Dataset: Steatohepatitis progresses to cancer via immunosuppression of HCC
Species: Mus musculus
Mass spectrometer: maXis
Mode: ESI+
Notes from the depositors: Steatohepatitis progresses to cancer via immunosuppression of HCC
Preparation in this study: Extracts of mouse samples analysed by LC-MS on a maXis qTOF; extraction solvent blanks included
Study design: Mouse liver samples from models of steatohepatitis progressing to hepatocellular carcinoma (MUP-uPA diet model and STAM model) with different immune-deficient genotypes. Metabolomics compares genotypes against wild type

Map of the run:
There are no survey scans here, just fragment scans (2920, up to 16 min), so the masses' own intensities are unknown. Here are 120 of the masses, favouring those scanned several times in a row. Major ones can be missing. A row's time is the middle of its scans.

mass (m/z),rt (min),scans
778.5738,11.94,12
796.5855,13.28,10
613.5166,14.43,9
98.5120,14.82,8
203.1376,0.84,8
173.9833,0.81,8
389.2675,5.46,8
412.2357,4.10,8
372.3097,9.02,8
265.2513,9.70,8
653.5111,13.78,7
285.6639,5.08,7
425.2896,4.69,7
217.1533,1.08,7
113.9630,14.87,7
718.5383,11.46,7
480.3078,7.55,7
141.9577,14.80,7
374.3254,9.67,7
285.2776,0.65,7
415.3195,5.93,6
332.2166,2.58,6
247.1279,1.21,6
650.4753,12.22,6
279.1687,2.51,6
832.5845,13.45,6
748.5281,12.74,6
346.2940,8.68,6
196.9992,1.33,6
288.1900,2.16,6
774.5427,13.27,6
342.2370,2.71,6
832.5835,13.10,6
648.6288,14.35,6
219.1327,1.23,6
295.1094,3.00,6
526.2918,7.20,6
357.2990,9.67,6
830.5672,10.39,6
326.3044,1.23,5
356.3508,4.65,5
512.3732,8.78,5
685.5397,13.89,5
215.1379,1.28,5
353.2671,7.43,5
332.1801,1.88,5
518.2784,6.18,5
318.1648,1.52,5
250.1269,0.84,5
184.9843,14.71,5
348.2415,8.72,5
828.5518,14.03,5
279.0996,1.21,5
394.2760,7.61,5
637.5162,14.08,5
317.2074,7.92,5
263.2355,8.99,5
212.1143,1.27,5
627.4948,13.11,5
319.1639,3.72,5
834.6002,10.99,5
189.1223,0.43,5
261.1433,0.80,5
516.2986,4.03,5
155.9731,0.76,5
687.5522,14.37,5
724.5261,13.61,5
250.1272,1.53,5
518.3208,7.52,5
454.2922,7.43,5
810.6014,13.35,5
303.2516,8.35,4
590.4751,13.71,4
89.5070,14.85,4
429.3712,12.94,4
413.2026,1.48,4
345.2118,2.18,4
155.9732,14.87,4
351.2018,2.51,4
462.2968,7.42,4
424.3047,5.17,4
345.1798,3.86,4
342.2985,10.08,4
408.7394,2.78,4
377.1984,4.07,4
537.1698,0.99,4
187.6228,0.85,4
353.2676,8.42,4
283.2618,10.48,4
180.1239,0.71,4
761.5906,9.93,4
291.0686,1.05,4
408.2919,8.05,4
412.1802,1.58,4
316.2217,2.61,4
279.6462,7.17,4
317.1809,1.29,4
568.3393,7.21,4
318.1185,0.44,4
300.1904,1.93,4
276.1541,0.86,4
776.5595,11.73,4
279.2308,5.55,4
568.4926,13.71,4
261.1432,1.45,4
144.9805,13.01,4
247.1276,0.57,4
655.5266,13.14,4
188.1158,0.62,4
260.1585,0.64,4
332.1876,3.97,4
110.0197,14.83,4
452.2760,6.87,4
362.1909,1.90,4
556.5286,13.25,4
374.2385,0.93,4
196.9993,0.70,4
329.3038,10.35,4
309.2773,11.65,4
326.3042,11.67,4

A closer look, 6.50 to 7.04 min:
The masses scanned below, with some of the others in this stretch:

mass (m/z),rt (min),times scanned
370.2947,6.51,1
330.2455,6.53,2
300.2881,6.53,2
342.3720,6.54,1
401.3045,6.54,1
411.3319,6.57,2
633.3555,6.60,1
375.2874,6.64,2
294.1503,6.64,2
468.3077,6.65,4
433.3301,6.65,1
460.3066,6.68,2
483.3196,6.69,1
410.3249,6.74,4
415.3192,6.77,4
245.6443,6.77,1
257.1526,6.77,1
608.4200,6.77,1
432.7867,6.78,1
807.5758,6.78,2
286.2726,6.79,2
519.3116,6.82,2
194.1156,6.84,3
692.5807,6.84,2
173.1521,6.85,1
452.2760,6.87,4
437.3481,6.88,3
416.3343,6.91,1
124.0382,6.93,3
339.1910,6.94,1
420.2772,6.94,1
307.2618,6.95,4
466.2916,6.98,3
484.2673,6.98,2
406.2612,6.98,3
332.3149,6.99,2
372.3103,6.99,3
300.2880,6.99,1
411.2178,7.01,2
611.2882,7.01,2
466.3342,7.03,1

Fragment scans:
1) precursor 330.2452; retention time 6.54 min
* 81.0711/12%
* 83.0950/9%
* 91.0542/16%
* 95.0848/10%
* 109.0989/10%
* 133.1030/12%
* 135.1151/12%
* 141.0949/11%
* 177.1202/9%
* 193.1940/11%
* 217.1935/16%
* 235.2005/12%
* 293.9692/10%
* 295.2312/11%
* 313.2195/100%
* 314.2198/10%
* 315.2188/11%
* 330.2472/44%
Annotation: Mass differences fit NH3 to 313.2195. Small ions: 91.0542 C7H7+. Tentative formulas, best first: C18H36NO2S+ 0.31. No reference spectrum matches.

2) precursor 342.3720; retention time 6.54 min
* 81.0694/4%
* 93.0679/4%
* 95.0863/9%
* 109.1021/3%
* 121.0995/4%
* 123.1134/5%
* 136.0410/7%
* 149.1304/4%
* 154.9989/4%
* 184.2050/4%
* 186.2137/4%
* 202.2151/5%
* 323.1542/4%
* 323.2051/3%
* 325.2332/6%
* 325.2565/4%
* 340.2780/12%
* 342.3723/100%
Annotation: Small ions: 109.1021 C8H13+, 95.0863 C7H11+. No confident formula. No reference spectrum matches.

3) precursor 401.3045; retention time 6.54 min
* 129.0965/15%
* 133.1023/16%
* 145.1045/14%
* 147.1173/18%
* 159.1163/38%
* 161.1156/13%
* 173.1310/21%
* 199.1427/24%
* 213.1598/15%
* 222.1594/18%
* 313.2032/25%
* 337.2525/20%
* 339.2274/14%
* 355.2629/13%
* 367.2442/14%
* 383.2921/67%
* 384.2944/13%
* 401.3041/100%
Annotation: Ion formula C26H41O3+; adduct and structure open.

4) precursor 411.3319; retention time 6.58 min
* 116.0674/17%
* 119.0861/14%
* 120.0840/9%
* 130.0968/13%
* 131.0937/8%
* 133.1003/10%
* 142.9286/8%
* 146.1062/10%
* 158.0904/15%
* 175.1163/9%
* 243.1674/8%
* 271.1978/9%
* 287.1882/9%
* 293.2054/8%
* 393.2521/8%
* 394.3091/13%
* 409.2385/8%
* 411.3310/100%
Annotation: Ion formula C22H43N4O3+; adduct and structure open. This scan alone may not settle the call.

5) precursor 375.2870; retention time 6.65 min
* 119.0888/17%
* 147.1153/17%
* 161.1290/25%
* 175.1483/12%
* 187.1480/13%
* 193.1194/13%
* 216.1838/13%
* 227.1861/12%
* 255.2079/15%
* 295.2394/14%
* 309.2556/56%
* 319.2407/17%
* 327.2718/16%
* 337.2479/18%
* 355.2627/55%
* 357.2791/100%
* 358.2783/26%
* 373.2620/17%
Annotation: Ion formula C24H39O3+; adduct and structure open.

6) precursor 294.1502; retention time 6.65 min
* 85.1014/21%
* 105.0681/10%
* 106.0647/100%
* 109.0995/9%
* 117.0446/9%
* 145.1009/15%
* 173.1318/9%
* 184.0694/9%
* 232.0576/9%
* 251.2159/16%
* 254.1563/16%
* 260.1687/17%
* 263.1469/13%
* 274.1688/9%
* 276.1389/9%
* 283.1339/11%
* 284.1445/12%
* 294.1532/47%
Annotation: Tentative formulas, best first: C16H24NO2S+ 0.79. Top candidate: [M+H]+ of C16H23NO2S. If C16H24NO2S+: assigned ions: 276.1389 C16H22NOS+, 173.1318 C13H17+, 145.1009 C11H13+, 109.0995 C8H13+, 106.0647 C7H8N+, 105.0681 C8H9+, 85.1014 C6H13+. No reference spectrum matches.

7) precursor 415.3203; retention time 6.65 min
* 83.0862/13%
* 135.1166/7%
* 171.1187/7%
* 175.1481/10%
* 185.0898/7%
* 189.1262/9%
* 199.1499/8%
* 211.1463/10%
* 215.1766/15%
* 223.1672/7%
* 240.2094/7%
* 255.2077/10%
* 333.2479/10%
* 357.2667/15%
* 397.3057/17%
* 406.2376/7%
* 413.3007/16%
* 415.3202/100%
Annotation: Best ion formula, uncertain: C27H43O3+.

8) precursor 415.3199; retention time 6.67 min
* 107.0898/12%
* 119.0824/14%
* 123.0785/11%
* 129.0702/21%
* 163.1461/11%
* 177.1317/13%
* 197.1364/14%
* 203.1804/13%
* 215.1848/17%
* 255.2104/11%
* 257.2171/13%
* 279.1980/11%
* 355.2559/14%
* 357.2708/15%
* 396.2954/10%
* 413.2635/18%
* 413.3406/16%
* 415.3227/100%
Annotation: Best ion formula, uncertain: C27H43O3+.

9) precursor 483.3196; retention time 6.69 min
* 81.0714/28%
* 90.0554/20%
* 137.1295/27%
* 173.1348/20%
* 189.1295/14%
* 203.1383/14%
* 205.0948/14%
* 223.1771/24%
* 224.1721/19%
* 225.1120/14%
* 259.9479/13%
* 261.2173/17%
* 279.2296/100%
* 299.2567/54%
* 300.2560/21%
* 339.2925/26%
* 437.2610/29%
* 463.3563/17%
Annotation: A weak lead: PE-Cer 20:0;O3, C22H47N2O7P, [M+H]+. This scan alone may not settle the call.
Fragment ions:
  437.2610 C21H42O7P+ loss of CH6N2
  299.2567 C18H35O3+
  261.2173 C13H29N2O3+
  205.0948 C11H13N2O2+
  203.1383 C9H19N2O3+
  90.0554 C3H8NO2+

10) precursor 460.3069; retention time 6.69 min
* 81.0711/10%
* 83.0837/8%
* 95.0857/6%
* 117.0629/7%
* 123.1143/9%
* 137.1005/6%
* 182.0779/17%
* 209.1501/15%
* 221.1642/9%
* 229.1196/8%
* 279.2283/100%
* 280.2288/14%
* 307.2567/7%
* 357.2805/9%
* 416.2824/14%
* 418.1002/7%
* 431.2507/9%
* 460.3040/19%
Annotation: Small ions: 95.0857 C7H11+, 83.0837 C6H11+. No confident formula. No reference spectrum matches.

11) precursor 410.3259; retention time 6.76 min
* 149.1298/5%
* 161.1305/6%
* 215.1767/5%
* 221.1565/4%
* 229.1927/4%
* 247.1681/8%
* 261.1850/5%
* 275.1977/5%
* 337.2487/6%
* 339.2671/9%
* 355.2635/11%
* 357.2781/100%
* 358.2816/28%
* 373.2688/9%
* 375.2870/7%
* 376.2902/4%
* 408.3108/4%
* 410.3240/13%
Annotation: Likely ChenoDeoxyCholic acid, CC(CCC(=O)O)C1CCC2C3C(O)CC4CC(O)CCC4(C)C3CCC12C or a close isomer (C24H40O4, [M+NH4]+). Likely class: Steroids and steroid derivatives.
Fragment ions:
  410.3240 precursor
  375.2870 C24H39O3+ loss of H2O + NH3
  357.2781 C24H37O2+ loss of 2 H2O + NH3
  339.2671 C24H35O+
  215.1767 C16H23+
  161.1305 C12H17+

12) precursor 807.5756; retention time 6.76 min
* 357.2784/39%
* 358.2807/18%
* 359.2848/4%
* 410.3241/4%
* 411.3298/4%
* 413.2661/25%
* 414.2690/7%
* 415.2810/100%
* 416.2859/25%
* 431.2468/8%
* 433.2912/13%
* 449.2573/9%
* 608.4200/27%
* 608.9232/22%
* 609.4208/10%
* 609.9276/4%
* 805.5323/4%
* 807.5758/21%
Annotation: Appears at about the same time as scan 11, and the two masses fit one molecule, C24H40O4, as [M+NH4]+ there and [2M+Na]+ here. That would make the ion C48H80NaO8+.
Fragment ions:
  807.5758 precursor
  357.2784 C24H37O2+

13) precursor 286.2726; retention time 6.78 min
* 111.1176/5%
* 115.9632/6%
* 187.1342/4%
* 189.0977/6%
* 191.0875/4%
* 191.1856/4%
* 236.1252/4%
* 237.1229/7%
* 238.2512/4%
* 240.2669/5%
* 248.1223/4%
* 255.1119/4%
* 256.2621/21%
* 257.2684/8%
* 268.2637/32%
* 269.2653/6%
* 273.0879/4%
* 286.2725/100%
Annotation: Likely formula C17H35NO2 ([M+H]+, ion C17H36NO2+).
Fragment ions:
  286.2725 precursor
  268.2637 C17H34NO+ loss of H2O
  256.2621 C16H34NO+ loss of CH2O
  240.2669 C16H34N+ loss of CH2O2
  238.2512 C16H32N+ loss of CH4O2
  111.1176 C8H15+

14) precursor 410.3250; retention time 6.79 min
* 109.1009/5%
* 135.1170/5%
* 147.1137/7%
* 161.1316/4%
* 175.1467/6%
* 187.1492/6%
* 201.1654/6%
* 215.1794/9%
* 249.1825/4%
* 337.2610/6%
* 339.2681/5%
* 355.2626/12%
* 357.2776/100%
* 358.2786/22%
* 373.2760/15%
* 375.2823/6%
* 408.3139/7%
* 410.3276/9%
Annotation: Likely ChenoDeoxyCholic acid, CC(CCC(=O)O)C1CCC2C3C(O)CC4CC(O)CCC4(C)C3CCC12C or a close isomer (C24H40O4, [M+NH4]+).
Fragment ions:
  410.3276 precursor
  357.2776 C24H37O2+ loss of 2 H2O + NH3
  339.2681 C24H35O+
  249.1825 C16H25O2+
  215.1794 C16H23+
  175.1467 C13H19+
  161.1316 C12H17+
  135.1170 C10H15+
  109.1009 C8H13+

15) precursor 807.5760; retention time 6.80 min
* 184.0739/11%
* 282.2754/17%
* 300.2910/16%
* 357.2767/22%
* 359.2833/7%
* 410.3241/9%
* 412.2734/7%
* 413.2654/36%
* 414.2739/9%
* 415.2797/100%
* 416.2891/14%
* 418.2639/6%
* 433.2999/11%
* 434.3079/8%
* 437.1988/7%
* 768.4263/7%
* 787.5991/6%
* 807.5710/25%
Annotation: Elutes with scan 11, and the two masses fit one molecule, C24H40O4, as [M+NH4]+ there and [2M+Na]+ here. That would make the ion C48H80NaO8+.

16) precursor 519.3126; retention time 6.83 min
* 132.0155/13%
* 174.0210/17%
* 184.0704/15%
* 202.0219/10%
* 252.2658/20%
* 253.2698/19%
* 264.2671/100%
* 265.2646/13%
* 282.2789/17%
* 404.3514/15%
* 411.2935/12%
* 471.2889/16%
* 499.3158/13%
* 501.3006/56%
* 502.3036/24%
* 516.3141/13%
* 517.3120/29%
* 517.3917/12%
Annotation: Mass differences fit H2O to 501.3006. No confident formula. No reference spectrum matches.

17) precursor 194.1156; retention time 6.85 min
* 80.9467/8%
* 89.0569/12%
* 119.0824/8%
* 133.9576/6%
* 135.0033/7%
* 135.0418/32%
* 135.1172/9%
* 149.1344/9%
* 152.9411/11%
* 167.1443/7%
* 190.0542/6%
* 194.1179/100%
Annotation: Ion formula C11H16NO2+; adduct and structure open. This scan alone may not settle the call.

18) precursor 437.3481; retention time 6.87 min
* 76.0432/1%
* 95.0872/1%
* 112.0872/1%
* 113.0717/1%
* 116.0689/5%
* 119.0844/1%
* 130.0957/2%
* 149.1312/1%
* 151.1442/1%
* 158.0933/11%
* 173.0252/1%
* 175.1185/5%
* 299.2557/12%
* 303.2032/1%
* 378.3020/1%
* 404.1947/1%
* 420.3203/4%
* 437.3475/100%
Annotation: Likely formula C24H44N4O3 ([M+H]+, ion C24H45N4O3+).
Fragment ions:
  437.3475 precursor
  420.3203 C24H42N3O3+ loss of NH3
  378.3020 C23H40NO3+ loss of CH5N3
  299.2557 C18H35O3+
  175.1185 C6H15N4O2+
  149.1312 C11H17+
  130.0957 C5H12N3O+
  119.0844 C9H11+
  113.0717 C5H9N2O+
  112.0872 C5H10N3+

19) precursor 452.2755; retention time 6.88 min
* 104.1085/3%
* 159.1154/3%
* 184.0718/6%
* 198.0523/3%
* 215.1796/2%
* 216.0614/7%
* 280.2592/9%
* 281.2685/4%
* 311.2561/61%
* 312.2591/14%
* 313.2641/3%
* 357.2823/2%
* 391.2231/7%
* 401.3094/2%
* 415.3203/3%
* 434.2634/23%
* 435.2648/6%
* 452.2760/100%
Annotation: Ion formula C21H43NO7P+; adduct and structure open. Likely class: Glycerophospholipids.
Fragment ions:
  452.2760 precursor
  434.2634 C21H41NO6P+ loss of H2O
  391.2231 C19H36O6P+ loss of C2H7NO
  311.2561 C19H35O3+
  216.0614 C5H15NO6P+
  184.0718 C5H15NO4P+
  159.1154 C12H15+

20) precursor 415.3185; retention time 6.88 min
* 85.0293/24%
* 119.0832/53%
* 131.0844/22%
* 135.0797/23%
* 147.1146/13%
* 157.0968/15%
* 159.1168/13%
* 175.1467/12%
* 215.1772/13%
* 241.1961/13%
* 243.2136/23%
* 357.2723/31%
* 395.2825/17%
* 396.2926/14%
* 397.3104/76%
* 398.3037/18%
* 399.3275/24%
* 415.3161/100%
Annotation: Ion formula C27H43O3+; adduct and structure open.

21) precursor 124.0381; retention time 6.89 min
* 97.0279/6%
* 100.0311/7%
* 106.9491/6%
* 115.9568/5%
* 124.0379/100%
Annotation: Best ion formula, uncertain: C6H6NO2+. This scan alone may not settle the call.

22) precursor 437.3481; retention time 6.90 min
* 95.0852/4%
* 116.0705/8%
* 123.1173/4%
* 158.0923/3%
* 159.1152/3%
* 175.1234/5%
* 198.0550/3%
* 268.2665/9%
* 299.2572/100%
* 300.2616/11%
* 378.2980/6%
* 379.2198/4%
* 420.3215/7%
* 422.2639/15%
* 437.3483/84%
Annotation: Probably FA 18:2 amide of arginine, C24H44N4O3, as [M+H]+.
Fragment ions:
  437.3483 precursor
  420.3215 C24H42N3O3+ loss of NH3
  378.2980 C23H40NO3+ loss of CH5N3
  299.2572 C18H35O3+
  175.1234 C11H15N2+
  123.1173 C9H15+
  116.0705 C5H10NO2+
  95.0852 C7H11+

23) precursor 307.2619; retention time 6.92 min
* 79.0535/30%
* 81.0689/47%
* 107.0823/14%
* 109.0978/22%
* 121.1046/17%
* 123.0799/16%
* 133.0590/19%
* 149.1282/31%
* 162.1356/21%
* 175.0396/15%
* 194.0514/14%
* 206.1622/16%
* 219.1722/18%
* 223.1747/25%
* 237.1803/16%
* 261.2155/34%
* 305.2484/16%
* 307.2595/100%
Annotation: Ion formula C20H35O2+; adduct and structure open. This scan alone may not settle the call. Some main peaks are unassigned, so the spectrum may be mixed.

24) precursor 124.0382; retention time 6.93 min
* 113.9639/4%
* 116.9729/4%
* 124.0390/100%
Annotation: Best ion formula, uncertain: C6H6NO2+. This scan alone may not settle the call.

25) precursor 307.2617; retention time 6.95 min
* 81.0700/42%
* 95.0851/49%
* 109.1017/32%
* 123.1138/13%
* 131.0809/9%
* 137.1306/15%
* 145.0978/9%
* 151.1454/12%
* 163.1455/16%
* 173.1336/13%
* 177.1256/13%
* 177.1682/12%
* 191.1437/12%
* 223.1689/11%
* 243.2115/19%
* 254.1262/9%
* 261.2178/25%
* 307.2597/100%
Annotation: Probably FA 18:3 ethyl ester, C20H34O2, as [M+H]+.
Fragment ions:
  307.2597 precursor
  261.2178 C18H29O+ loss of C2H6O
  243.2115 C18H27+
  223.1689 C14H23O2+ loss of C6H12
  191.1437 C13H19O+
  177.1256 C12H17O+
  137.1306 C10H17+
  109.1017 C8H13+
  95.0851 C7H11+
  81.0700 C6H9+

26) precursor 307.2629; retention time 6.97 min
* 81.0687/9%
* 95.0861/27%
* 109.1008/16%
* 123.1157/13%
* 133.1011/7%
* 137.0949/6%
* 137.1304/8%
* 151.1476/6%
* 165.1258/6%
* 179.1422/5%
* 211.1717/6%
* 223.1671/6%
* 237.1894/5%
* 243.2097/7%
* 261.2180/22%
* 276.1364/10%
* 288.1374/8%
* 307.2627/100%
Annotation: Probably FA 18:3 ethyl ester, C20H34O2, as [M+H]+.
Fragment ions:
  307.2627 precursor
  261.2180 C18H29O+ loss of C2H6O
  243.2097 C18H27+
  223.1671 C14H23O2+ loss of C6H12
  179.1422 C12H19O+
  165.1258 C11H17O+
  151.1476 C11H19+
  137.1304 C10H17+
  137.0949 C9H13O+
  133.1011 C10H13+
  123.1157 C9H15+
  109.1008 C8H13+
  95.0861 C7H11+
  81.0687 C6H9+

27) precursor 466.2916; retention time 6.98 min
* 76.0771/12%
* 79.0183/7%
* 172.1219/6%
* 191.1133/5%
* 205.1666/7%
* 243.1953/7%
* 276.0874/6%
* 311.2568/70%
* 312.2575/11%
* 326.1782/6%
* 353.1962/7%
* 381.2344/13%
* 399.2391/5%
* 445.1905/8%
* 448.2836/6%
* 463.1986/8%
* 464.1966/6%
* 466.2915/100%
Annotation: A weak lead: LPE 17:1, C22H44NO7P, [M+H]+. This scan alone may not settle the call.
Fragment ions:
  466.2915 precursor
  448.2836 C22H43NO6P+ loss of H2O
  311.2568 C19H35O3+
  243.1953 C14H27O3+
  79.0183 C5H3O+

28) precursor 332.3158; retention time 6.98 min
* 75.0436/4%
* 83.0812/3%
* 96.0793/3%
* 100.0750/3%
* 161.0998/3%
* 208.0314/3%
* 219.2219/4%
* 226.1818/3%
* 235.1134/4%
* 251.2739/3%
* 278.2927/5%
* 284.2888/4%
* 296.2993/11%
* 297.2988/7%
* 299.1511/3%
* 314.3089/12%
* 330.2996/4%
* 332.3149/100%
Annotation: Best ion formula, uncertain: C19H42NO3+. This scan alone may not settle the call.

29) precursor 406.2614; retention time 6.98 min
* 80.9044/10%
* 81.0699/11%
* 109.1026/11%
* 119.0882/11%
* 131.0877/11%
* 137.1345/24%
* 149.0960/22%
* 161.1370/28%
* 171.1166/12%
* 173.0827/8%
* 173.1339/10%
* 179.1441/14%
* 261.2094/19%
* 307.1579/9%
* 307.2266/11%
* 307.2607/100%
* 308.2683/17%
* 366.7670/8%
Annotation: Best ion formula, uncertain: C20H40NO5S+. This scan alone may not settle the call.
Fragment ions:
  307.2607 C20H35O2+
  307.1579 C14H27O5S+ loss of C6H13N
  173.1339 C10H21S+
  171.1166 C13H15+
  149.0960 C10H13O+
  131.0877 C7H15S+
  119.0882 C6H15S+
  81.0699 C6H9+

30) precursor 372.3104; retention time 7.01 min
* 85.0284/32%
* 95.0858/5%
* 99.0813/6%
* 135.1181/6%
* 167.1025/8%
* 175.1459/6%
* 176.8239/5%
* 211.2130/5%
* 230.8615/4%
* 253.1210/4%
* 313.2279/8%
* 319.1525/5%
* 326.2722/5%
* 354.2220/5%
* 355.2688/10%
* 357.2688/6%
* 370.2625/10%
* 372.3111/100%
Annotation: Best ion formula, uncertain: C21H42NO4+.

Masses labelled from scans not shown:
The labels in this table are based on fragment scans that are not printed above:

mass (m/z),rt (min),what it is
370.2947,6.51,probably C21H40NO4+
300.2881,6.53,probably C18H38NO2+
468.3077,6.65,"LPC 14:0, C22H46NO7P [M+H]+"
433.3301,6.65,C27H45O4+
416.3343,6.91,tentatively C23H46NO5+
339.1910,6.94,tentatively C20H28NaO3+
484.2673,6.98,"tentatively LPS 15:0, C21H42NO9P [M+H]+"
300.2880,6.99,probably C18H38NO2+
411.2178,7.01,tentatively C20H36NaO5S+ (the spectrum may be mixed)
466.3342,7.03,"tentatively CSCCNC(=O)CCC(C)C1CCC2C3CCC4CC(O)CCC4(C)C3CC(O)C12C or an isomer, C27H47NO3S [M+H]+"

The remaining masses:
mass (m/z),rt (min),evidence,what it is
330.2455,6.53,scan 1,unlabelled
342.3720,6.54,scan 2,unlabelled
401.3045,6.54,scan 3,probably C26H41O3+
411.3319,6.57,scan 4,probably C22H43N4O3+
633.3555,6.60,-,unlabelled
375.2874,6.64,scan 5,probably C24H39O3+
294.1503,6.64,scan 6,unlabelled
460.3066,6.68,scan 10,unlabelled
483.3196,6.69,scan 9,"tentatively PE-Cer 20:0;O3, C22H47N2O7P [M+H]+"
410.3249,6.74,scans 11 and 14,"likely ChenoDeoxyCholic acid or an isomer, C24H40O4 [M+NH4]+"
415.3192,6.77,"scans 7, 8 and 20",tentatively C27H43O3+
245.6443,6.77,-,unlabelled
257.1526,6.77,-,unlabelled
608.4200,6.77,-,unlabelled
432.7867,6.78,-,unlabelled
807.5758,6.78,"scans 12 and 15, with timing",probably [2M+Na]+ of the molecule that gives 410.3249 (likely ChenoDeoxyCholic acid or an isomer)
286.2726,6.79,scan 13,probably C17H35NO2 [M+H]+
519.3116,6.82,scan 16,unlabelled
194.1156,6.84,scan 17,probably C11H16NO2+
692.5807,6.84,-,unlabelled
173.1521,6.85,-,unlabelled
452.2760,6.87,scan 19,C21H43NO7P+
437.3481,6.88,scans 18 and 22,"likely FA 18:2 amide of arginine, C24H44N4O3 [M+H]+"
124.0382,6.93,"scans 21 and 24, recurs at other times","tentatively C6H6NO2+ (perhaps background, or a peak's tail)"
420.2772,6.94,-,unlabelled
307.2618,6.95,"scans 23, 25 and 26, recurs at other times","likely FA 18:3 ethyl ester, C20H34O2 [M+H]+ (perhaps background, or a peak's tail)"
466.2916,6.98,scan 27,"tentatively LPE 17:1, C22H44NO7P [M+H]+"
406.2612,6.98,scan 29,tentatively C20H40NO5S+
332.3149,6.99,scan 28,tentatively C19H42NO3+
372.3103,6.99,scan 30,tentatively C21H42NO4+
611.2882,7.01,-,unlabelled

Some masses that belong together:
- At 6.74 min, 2 masses probably come from one molecule, likely ChenoDeoxyCholic acid or an isomer (C24H40O4): 410.3249 [M+NH4]+ and 807.5758 [2M+Na]+.